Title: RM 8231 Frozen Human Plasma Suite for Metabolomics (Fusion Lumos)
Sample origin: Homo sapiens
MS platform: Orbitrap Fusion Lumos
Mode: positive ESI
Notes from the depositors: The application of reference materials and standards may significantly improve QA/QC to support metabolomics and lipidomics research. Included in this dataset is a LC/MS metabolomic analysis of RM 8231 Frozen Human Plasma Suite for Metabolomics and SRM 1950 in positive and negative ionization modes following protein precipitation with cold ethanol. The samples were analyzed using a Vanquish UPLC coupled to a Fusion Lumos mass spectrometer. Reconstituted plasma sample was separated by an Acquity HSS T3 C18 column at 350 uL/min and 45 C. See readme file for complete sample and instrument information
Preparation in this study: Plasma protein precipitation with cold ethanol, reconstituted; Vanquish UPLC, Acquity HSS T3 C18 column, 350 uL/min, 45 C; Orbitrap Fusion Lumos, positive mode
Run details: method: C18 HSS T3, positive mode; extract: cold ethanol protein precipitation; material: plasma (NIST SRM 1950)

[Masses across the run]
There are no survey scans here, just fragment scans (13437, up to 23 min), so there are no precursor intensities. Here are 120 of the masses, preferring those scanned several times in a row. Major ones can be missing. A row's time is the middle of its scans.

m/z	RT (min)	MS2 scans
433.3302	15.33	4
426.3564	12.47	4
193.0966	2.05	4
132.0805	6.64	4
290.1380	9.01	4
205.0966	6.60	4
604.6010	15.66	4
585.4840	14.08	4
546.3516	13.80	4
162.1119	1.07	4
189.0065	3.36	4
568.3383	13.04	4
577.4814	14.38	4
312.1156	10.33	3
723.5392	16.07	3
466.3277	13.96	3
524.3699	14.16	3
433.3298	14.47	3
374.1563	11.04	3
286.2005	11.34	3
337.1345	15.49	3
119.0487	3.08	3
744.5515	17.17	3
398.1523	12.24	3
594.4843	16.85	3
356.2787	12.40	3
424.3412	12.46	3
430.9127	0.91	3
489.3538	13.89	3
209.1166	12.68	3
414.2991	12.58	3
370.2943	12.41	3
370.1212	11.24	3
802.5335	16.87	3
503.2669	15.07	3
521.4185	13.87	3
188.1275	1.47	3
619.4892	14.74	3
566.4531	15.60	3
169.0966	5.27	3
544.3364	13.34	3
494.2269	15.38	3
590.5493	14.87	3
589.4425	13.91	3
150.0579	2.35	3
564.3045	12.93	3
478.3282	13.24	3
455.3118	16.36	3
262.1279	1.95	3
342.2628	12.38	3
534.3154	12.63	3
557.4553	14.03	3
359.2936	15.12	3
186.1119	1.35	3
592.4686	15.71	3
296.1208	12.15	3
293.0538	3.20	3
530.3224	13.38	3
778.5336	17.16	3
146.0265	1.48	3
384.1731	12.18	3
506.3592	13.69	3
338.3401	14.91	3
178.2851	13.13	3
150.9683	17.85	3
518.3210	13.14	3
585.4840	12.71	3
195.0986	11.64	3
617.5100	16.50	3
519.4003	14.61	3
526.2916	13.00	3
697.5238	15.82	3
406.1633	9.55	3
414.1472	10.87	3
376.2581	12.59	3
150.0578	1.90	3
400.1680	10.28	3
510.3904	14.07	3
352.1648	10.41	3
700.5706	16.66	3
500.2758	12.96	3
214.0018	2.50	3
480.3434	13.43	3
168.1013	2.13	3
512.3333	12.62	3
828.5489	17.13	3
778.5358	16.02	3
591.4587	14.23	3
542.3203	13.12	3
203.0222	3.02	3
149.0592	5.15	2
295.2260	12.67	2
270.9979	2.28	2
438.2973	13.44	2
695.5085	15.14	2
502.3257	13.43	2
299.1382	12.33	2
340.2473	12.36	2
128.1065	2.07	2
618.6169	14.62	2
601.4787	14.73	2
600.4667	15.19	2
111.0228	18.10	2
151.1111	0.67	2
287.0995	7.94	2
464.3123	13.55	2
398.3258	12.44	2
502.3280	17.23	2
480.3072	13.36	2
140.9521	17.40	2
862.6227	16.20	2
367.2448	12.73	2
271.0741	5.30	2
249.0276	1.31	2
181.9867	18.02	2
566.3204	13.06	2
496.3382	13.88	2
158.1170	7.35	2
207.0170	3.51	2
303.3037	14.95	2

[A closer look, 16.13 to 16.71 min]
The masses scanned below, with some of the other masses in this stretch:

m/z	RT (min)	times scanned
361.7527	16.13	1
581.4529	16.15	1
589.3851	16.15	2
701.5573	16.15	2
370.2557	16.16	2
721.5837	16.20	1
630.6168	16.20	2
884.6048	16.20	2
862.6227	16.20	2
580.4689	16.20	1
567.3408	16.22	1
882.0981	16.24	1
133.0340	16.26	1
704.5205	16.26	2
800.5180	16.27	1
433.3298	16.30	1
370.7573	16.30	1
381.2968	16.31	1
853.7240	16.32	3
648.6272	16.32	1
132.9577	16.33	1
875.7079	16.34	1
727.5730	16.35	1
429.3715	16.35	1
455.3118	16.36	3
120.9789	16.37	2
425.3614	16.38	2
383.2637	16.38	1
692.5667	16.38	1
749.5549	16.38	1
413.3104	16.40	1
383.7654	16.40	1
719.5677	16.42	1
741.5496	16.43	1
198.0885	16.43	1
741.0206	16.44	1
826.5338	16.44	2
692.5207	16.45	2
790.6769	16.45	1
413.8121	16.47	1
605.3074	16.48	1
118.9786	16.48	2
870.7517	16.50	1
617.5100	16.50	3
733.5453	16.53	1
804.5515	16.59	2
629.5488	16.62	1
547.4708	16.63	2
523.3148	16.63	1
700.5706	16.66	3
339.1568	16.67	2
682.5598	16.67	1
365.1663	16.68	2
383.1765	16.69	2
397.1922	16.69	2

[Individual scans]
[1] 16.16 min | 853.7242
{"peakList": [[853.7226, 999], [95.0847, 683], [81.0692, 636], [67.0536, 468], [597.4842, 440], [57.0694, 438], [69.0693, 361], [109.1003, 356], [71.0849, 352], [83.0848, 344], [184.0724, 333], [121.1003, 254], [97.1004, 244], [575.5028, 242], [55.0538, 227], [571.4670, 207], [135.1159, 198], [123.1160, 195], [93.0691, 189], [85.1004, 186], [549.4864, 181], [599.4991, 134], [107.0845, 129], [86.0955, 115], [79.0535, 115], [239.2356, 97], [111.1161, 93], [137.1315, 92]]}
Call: Low-mass fragments fit 137.1315 C10H17+, 135.1159 C10H15+, 123.1160 C9H15+, 121.1003 C9H13+, 111.1161 C8H15+, 109.1003 C8H13+, 107.0845 C8H11+, 97.1004 C7H13+, 95.0847 C7H11+, 93.0691 C7H9+, 86.0955 C5H12N+, 85.1004 C6H13+, 83.0848 C6H11+, 81.0692 C6H9+, 79.0535 C6H7+, 71.0849 C5H11+, 69.0693 C5H9+, 67.0536 C5H7+, 57.0694 C4H9+, 55.0538 C4H7+. No confident formula. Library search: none.

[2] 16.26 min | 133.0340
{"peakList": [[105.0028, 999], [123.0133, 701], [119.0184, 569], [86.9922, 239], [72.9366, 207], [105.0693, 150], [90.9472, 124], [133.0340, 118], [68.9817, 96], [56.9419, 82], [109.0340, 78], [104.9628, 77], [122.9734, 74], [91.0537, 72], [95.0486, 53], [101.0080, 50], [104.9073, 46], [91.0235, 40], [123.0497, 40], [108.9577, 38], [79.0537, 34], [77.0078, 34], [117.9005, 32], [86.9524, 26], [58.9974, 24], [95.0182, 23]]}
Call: Reads as magnesium adduct ion (MgC3H9O4+). Confidence 0.97.

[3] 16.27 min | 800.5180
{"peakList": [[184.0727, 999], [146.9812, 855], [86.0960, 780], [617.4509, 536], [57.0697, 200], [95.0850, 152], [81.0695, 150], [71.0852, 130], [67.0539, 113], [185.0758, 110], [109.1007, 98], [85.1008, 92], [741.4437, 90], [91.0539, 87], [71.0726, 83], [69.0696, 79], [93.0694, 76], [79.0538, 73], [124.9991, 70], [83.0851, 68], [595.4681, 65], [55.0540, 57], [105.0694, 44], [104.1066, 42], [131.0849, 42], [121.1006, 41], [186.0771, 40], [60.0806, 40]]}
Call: Ion formula probably C44H76NNaO8P+. Confidence 0.77. Likely class: Glycerophospholipids.
Peaks: 741.4437: C41H67NaO8P+ (C3H9N lost) | 595.4681: C39H63O4+ | 146.9812: C2H5NaO4P+ | 131.0849: C10H11+ | 121.1006: C9H13+ | 109.1007: C8H13+ | 105.0694: C8H9+ | 104.1066: C5H14NO+ | 95.0850: C7H11+ | 93.0694: C7H9+ | 91.0539: C7H7+ | 86.0960: C5H12N+ | 85.1008: C6H13+ | 83.0851: C6H11+ | 81.0695: C6H9+ | 79.0538: C6H7+ | 71.0852: C5H11+ | 69.0696: C5H9+ | 67.0539: C5H7+ | 57.0697: C4H9+ | 55.0540: C4H7+

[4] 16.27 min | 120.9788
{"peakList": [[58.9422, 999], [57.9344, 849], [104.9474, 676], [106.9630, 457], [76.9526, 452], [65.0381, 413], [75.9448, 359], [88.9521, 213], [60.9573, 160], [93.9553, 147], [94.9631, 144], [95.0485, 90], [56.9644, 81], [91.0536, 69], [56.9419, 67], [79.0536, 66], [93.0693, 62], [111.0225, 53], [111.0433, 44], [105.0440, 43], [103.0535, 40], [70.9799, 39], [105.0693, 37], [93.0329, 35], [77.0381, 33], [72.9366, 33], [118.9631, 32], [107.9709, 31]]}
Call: Reads as inorganic or metal-containing ion. Confidence 0.80.

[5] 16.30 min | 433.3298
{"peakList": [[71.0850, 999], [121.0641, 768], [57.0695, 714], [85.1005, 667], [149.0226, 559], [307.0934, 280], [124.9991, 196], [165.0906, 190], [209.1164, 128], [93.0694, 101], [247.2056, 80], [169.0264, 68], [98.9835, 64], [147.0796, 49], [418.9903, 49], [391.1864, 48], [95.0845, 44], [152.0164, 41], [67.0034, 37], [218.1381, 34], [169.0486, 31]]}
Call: [M+H]+ of C27H44O4; a weak lead is CCCCCCCCCCOC(=O)c1ccccc1C(=O)OCCC(C)CC(C)(C)C or something close to it. Confidence 0.52.
Peaks: 209.1164: C12H17O3+ | 165.0906: C10H13O2+ | 149.0226: C8H5O3+ | 147.0796: C10H11O+ | 121.0641: C8H9O+ | 95.0845: C7H11+ | 93.0694: C7H9+ | 85.1005: C6H13+ | 71.0850: C5H11+ | 57.0695: C4H9+

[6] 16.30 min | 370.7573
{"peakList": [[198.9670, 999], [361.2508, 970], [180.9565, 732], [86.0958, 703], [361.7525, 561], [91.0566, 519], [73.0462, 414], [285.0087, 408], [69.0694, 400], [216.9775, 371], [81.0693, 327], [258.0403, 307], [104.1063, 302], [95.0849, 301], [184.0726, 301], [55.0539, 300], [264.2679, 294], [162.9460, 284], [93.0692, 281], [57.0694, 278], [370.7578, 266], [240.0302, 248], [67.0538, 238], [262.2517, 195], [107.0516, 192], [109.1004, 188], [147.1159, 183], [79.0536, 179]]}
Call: Low-mass fragments fit 147.1159 C11H15+, 109.1004 C8H13+, 104.1063 C5H14NO+, 95.0849 C7H11+, 93.0692 C7H9+, 86.0958 C5H12N+, 81.0693 C6H9+, 79.0536 C6H7+, 69.0694 C5H9+, 67.0538 C5H7+, 57.0694 C4H9+, 55.0539 C4H7+. No confident formula. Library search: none.

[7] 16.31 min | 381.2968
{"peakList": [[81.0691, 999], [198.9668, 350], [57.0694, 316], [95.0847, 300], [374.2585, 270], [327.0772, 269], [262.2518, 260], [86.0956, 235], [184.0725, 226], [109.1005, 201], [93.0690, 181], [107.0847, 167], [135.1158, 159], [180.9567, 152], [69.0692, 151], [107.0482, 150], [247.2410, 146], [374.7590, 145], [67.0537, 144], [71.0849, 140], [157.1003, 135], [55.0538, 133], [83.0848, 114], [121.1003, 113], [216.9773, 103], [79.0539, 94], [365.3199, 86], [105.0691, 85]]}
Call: Low-mass fragments fit 157.1003 C12H13+, 135.1158 C10H15+, 121.1003 C9H13+, 109.1005 C8H13+, 107.0847 C8H11+, 107.0482 C7H7O+, 105.0691 C8H9+, 95.0847 C7H11+, 93.0690 C7H9+, 86.0956 C5H12N+, 83.0848 C6H11+, 81.0691 C6H9+, 79.0539 C6H7+, 71.0849 C5H11+, 69.0692 C5H9+, 67.0537 C5H7+, 57.0694 C4H9+, 55.0538 C4H7+. No confident formula. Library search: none.

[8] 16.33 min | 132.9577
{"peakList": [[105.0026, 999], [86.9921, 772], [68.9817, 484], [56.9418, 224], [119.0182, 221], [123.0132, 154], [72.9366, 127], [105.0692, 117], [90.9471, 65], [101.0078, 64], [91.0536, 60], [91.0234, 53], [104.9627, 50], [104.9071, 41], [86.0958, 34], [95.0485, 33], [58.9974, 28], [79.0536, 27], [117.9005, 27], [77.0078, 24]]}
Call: Neutral losses: C2H4O2 to 72.9366. No confident formula. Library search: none.

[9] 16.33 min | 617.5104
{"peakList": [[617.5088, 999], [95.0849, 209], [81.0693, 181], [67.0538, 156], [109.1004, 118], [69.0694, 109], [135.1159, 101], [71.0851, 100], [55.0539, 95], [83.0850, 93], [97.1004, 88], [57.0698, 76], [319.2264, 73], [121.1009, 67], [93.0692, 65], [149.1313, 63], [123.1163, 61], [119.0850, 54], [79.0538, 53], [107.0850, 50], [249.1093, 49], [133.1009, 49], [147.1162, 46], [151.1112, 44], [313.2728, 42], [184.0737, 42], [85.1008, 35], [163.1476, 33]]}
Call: Ion formula probably C39H69O5+. Confidence 0.70.
Peaks: 617.5088: C39H69O5+ precursor | 313.2728: C19H37O3+ | 163.1476: C12H19+ | 151.1112: C10H15O+ | 149.1313: C11H17+ | 147.1162: C11H15+ | 135.1159: C10H15+ | 133.1009: C10H13+ | 123.1163: C9H15+ | 121.1009: C9H13+ | 119.0850: C9H11+ | 109.1004: C8H13+ | 107.0850: C8H11+ | 97.1004: C7H13+ | 95.0849: C7H11+ | 93.0692: C7H9+ | 85.1008: C6H13+ | 83.0850: C6H11+ | 81.0693: C6H9+ | 79.0538: C6H7+ | 71.0851: C5H11+ | 69.0694: C5H9+ | 67.0538: C5H7+ | 57.0698: C4H9+ | 55.0539: C4H7+

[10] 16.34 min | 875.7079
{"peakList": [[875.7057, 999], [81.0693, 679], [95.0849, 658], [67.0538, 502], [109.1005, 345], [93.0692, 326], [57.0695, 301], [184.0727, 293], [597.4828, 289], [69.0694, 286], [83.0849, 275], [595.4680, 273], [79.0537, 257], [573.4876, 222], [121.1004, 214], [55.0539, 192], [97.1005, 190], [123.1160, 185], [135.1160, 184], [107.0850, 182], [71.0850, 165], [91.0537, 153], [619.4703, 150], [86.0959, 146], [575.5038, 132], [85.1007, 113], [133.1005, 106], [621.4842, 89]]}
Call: Low-mass fragments fit 135.1160 C10H15+, 133.1005 C10H13+, 123.1160 C9H15+, 121.1004 C9H13+, 109.1005 C8H13+, 107.0850 C8H11+, 97.1005 C7H13+, 95.0849 C7H11+, 93.0692 C7H9+, 91.0537 C7H7+, 86.0959 C5H12N+, 85.1007 C6H13+, 83.0849 C6H11+, 81.0693 C6H9+, 79.0537 C6H7+, 71.0850 C5H11+, 69.0694 C5H9+, 67.0538 C5H7+, 57.0695 C4H9+, 55.0539 C4H7+. No confident formula. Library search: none.

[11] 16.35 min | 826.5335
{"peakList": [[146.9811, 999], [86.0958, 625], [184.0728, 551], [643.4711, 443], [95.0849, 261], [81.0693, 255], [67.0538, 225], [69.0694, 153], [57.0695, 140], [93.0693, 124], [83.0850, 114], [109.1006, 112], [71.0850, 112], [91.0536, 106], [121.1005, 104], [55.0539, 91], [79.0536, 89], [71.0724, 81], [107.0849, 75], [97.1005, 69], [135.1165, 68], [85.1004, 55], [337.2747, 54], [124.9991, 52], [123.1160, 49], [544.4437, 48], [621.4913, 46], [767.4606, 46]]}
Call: C46H78NNaO8P+; most likely C46H78NO8P as [M+Na]+. No structure assigned. Confidence 0.80.
Peaks: 146.9811: C2H5NaO4P+ | 135.1165: C10H15+ | 123.1160: C9H15+ | 121.1005: C9H13+ | 109.1006: C8H13+ | 107.0849: C8H11+ | 97.1005: C7H13+ | 95.0849: C7H11+ | 93.0693: C7H9+ | 91.0536: C7H7+ | 86.0958: C5H12N+ | 85.1004: C6H13+ | 83.0850: C6H11+ | 81.0693: C6H9+ | 79.0536: C6H7+ | 71.0850: C5H11+ | 69.0694: C5H9+ | 67.0538: C5H7+ | 57.0695: C4H9+ | 55.0539: C4H7+

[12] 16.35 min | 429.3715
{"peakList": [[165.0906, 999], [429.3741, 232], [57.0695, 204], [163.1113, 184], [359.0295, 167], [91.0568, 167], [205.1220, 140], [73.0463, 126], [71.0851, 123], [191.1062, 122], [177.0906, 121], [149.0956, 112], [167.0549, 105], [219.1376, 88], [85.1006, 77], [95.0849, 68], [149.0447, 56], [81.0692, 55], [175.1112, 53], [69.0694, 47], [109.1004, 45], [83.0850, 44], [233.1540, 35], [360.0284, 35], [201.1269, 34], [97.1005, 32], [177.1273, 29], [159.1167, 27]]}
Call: Ion formula probably C29H49O2+. Confidence 0.58.
Peaks: 429.3741: C29H49O2+ precursor | 219.1376: C14H19O2+ | 205.1220: C13H17O2+ | 191.1062: C12H15O2+ | 177.0906: C11H13O2+ | 175.1112: C12H15O+ | 165.0906: C10H13O2+ | 163.1113: C11H15O+ | 149.0956: C10H13O+ | 109.1004: C8H13+ | 95.0849: C7H11+ | 85.1006: C6H13+ | 83.0850: C6H11+ | 81.0692: C6H9+ | 71.0851: C5H11+ | 69.0694: C5H9+ | 57.0695: C4H9+
Possible structures (probability): Cc1c(C)c2c(c(C)c1O)C=CC(C)(CCCC(C)CCCC(C)CCCC(C)C)O2 as [M+H]+ 14% | Cc1c(C)c2c(c(C)c1O)CCC(C)(CCCC(C)CCCC(C)CCCC(C)(C)O)O2 as [M+H-H2O]+ 9% | not listed 77%

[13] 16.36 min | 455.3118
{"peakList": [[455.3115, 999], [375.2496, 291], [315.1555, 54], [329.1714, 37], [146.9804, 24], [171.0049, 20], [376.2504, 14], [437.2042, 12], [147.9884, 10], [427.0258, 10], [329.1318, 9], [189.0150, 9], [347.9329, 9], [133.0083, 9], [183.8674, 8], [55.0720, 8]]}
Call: Elutes with scan 5, and the two masses fit one molecule, C27H44O4, as [M+H]+ there and [M+Na]+ here. From this scan alone: [M+Na]+ of C27H44O4; a weak lead is 2-O-(8-methylnonyl) 1-O-nonyl benzene-1,2-dicarboxylate, CCCCCCCCCOC(=O)c1ccccc1C(=O)OCCCCCCCC(C)C or something close to it. Confidence 0.51. Likely class: Benzene and substituted derivatives.
Peaks: 455.3115: C27H44NaO4+ precursor | 329.1714: C18H26NaO4+ (C9H18 lost) | 315.1555: C17H24NaO4+ (C10H20 lost)

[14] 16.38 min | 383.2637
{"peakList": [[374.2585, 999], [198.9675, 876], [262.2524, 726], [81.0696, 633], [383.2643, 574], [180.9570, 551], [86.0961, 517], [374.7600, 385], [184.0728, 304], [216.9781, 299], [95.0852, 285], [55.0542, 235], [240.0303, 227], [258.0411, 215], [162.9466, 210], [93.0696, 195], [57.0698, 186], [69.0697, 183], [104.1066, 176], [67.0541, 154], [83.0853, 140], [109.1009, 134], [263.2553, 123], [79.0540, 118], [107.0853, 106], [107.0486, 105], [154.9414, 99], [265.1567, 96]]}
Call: Low-mass fragments fit 109.1009 C8H13+, 107.0853 C8H11+, 107.0486 C7H7O+, 104.1066 C5H14NO+, 95.0852 C7H11+, 93.0696 C7H9+, 86.0961 C5H12N+, 83.0853 C6H11+, 81.0696 C6H9+, 79.0540 C6H7+, 69.0697 C5H9+, 67.0541 C5H7+, 57.0698 C4H9+, 55.0542 C4H7+. No confident formula. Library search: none.

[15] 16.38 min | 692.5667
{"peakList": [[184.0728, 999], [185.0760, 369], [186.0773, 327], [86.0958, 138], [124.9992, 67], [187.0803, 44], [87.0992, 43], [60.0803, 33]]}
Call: Low-mass fragments fit 86.0958 C5H12N+. Tentative formulas, best first: C37H79N3O6P+, score 0.08. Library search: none.

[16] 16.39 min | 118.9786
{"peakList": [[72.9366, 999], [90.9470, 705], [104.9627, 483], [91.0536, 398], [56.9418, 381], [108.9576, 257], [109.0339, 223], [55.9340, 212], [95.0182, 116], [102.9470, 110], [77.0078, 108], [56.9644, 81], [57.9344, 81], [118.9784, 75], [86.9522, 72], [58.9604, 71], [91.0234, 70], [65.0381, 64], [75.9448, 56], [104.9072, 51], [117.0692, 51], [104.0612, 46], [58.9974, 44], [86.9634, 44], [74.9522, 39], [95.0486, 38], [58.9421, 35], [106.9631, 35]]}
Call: Reads as inorganic or metal-containing ion. Confidence 0.80.

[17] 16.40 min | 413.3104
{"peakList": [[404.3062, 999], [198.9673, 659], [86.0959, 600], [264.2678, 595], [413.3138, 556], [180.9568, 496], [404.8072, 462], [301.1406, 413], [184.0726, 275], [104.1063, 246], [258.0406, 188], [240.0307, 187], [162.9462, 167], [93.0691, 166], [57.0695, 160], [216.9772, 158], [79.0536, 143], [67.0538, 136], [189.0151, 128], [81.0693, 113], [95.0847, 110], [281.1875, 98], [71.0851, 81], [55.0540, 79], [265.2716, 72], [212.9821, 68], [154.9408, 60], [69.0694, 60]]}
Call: Low-mass fragments fit 104.1063 C5H14NO+, 95.0847 C7H11+, 93.0691 C7H9+, 86.0959 C5H12N+, 81.0693 C6H9+, 79.0536 C6H7+, 71.0851 C5H11+, 69.0694 C5H9+, 67.0538 C5H7+, 57.0695 C4H9+, 55.0540 C4H7+. No confident formula. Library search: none.

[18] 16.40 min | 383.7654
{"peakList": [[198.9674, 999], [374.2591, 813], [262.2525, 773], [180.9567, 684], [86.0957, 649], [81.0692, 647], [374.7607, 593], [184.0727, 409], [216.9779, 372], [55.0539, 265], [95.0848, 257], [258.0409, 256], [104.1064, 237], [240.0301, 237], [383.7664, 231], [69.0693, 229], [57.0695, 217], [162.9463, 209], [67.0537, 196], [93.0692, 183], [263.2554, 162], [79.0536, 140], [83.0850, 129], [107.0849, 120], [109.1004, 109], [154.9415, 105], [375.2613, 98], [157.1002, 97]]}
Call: Low-mass fragments fit 157.1002 C12H13+, 109.1004 C8H13+, 107.0849 C8H11+, 104.1064 C5H14NO+, 95.0848 C7H11+, 93.0692 C7H9+, 86.0957 C5H12N+, 83.0850 C6H11+, 81.0692 C6H9+, 79.0536 C6H7+, 69.0693 C5H9+, 67.0537 C5H7+, 57.0695 C4H9+, 55.0539 C4H7+. No confident formula. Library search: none.

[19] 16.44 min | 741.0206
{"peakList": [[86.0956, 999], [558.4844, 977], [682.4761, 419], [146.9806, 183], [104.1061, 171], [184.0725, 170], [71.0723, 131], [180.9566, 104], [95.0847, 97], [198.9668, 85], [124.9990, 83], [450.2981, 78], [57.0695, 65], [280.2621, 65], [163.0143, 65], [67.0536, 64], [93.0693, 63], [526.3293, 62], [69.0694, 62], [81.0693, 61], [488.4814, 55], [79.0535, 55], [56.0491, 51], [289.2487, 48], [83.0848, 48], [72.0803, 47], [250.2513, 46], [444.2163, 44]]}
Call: Low-mass fragments fit 104.1061 C5H14NO+, 95.0847 C7H11+, 93.0693 C7H9+, 86.0956 C5H12N+, 81.0693 C6H9+, 79.0535 C6H7+, 69.0694 C5H9+, 67.0536 C5H7+, 57.0695 C4H9+, 56.0491 C3H6N+. No confident formula. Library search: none.

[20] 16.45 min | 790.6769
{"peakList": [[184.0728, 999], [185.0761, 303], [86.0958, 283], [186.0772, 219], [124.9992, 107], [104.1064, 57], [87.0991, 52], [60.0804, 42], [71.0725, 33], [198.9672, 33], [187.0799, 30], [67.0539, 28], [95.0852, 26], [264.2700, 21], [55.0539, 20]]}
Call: Low-mass fragments fit 104.1064 C5H14NO+, 86.0958 C5H12N+. No confident formula. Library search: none.

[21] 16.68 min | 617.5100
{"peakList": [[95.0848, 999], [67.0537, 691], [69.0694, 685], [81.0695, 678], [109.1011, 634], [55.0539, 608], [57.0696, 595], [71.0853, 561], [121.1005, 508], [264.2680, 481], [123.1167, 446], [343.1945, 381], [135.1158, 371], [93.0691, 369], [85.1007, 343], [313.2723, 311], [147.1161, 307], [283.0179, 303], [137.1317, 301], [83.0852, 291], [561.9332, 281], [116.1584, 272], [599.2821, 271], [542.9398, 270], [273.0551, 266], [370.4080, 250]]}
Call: Ion formula probably C39H69O5+. A better scan would help confirm this. Confidence 0.67.
Peaks: 313.2723: C19H37O3+ | 147.1161: C11H15+ | 137.1317: C10H17+ | 135.1158: C10H15+ | 123.1167: C9H15+ | 121.1005: C9H13+ | 109.1011: C8H13+ | 95.0848: C7H11+ | 93.0691: C7H9+ | 85.1007: C6H13+ | 83.0852: C6H11+ | 81.0695: C6H9+ | 71.0853: C5H11+ | 69.0694: C5H9+ | 67.0537: C5H7+ | 57.0696: C4H9+ | 55.0539: C4H7+

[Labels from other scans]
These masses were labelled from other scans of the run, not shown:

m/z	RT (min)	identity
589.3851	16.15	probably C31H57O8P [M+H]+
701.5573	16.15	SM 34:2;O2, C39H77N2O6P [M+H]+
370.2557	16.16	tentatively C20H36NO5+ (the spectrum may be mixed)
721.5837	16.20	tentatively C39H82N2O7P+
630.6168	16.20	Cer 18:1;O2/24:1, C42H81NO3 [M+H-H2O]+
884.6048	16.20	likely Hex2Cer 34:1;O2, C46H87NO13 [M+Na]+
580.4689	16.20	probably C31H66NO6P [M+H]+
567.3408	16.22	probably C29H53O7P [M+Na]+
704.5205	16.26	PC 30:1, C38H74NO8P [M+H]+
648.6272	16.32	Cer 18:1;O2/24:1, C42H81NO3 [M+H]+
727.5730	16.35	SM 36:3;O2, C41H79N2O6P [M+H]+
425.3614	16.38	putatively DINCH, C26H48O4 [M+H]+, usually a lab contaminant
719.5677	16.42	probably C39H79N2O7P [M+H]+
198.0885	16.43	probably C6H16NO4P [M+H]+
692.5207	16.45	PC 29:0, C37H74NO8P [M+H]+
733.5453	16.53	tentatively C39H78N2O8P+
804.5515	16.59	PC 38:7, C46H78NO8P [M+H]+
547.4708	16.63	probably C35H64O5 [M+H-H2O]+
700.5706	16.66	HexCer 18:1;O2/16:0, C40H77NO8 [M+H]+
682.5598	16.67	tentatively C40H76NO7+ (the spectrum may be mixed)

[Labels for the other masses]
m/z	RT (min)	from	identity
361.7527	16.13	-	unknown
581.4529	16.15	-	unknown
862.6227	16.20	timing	probably [M+H]+ of the molecule that gives 884.6048 (likely Hex2Cer 34:1;O2)
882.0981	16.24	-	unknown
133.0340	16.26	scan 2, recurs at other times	probably a magnesium adduct ion (perhaps background, or a peak's tail)
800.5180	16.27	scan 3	tentatively C44H76NNaO8P+
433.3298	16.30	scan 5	tentatively CCCCCCCCCCOC(=O)c1ccccc1C(=O)OCCC(C)CC(C)(C)C or an isomer, C27H44O4 [M+H]+, usually a lab contaminant
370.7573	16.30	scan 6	unknown
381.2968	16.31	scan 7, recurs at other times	unknown (perhaps background, or a peak's tail)
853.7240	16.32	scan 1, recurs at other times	unknown (perhaps background, or a peak's tail)
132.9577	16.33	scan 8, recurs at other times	unknown (perhaps background, or a peak's tail)
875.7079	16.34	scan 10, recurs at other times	unknown (perhaps background, or a peak's tail)
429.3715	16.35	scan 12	tentatively C29H49O2+
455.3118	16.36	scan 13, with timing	tentatively 2-O-(8-methylnonyl) 1-O-nonyl benzene-1,2-dicarboxylate or an isomer, C27H44O4 [M+Na]+, usually a lab contaminant, though it may just be [M+Na]+ of the molecule that gives 433.3298 (C27H44O4), usually a lab contaminant
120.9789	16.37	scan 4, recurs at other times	probably an inorganic or metal-containing ion (perhaps background, or a peak's tail)
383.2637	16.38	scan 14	unknown
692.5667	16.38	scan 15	unknown
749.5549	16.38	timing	probably [M+Na]+ of the molecule that gives 727.5730 (SM 36:3;O2)
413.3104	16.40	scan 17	unknown
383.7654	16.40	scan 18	unknown
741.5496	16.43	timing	probably [M+Na]+ of the molecule that gives 719.5677 (C39H79N2O7P)
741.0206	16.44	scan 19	unknown
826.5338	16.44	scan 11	probably C46H78NO8P [M+Na]+
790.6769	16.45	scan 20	unknown
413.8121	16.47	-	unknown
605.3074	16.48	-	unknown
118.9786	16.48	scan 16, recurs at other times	probably an inorganic or metal-containing ion (perhaps background, or a peak's tail)
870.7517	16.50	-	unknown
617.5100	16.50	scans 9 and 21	tentatively C39H69O5+
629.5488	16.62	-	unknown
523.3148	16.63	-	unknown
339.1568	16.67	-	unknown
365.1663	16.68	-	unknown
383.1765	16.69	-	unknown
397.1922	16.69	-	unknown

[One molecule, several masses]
- At 16.20 min, 2 masses probably come from one molecule, likely Hex2Cer 34:1;O2 (C46H87NO13): 884.6048 [M+Na]+ and 862.6227 [M+H]+.
- At 16.35 min, 2 masses probably come from one molecule, SM 36:3;O2 (C41H79N2O6P): 727.5730 [M+H]+ and 749.5549 [M+Na]+.
- At 16.42 min, 2 masses probably come from one molecule, C39H79N2O7P: 719.5677 [M+H]+ and 741.5496 [M+Na]+.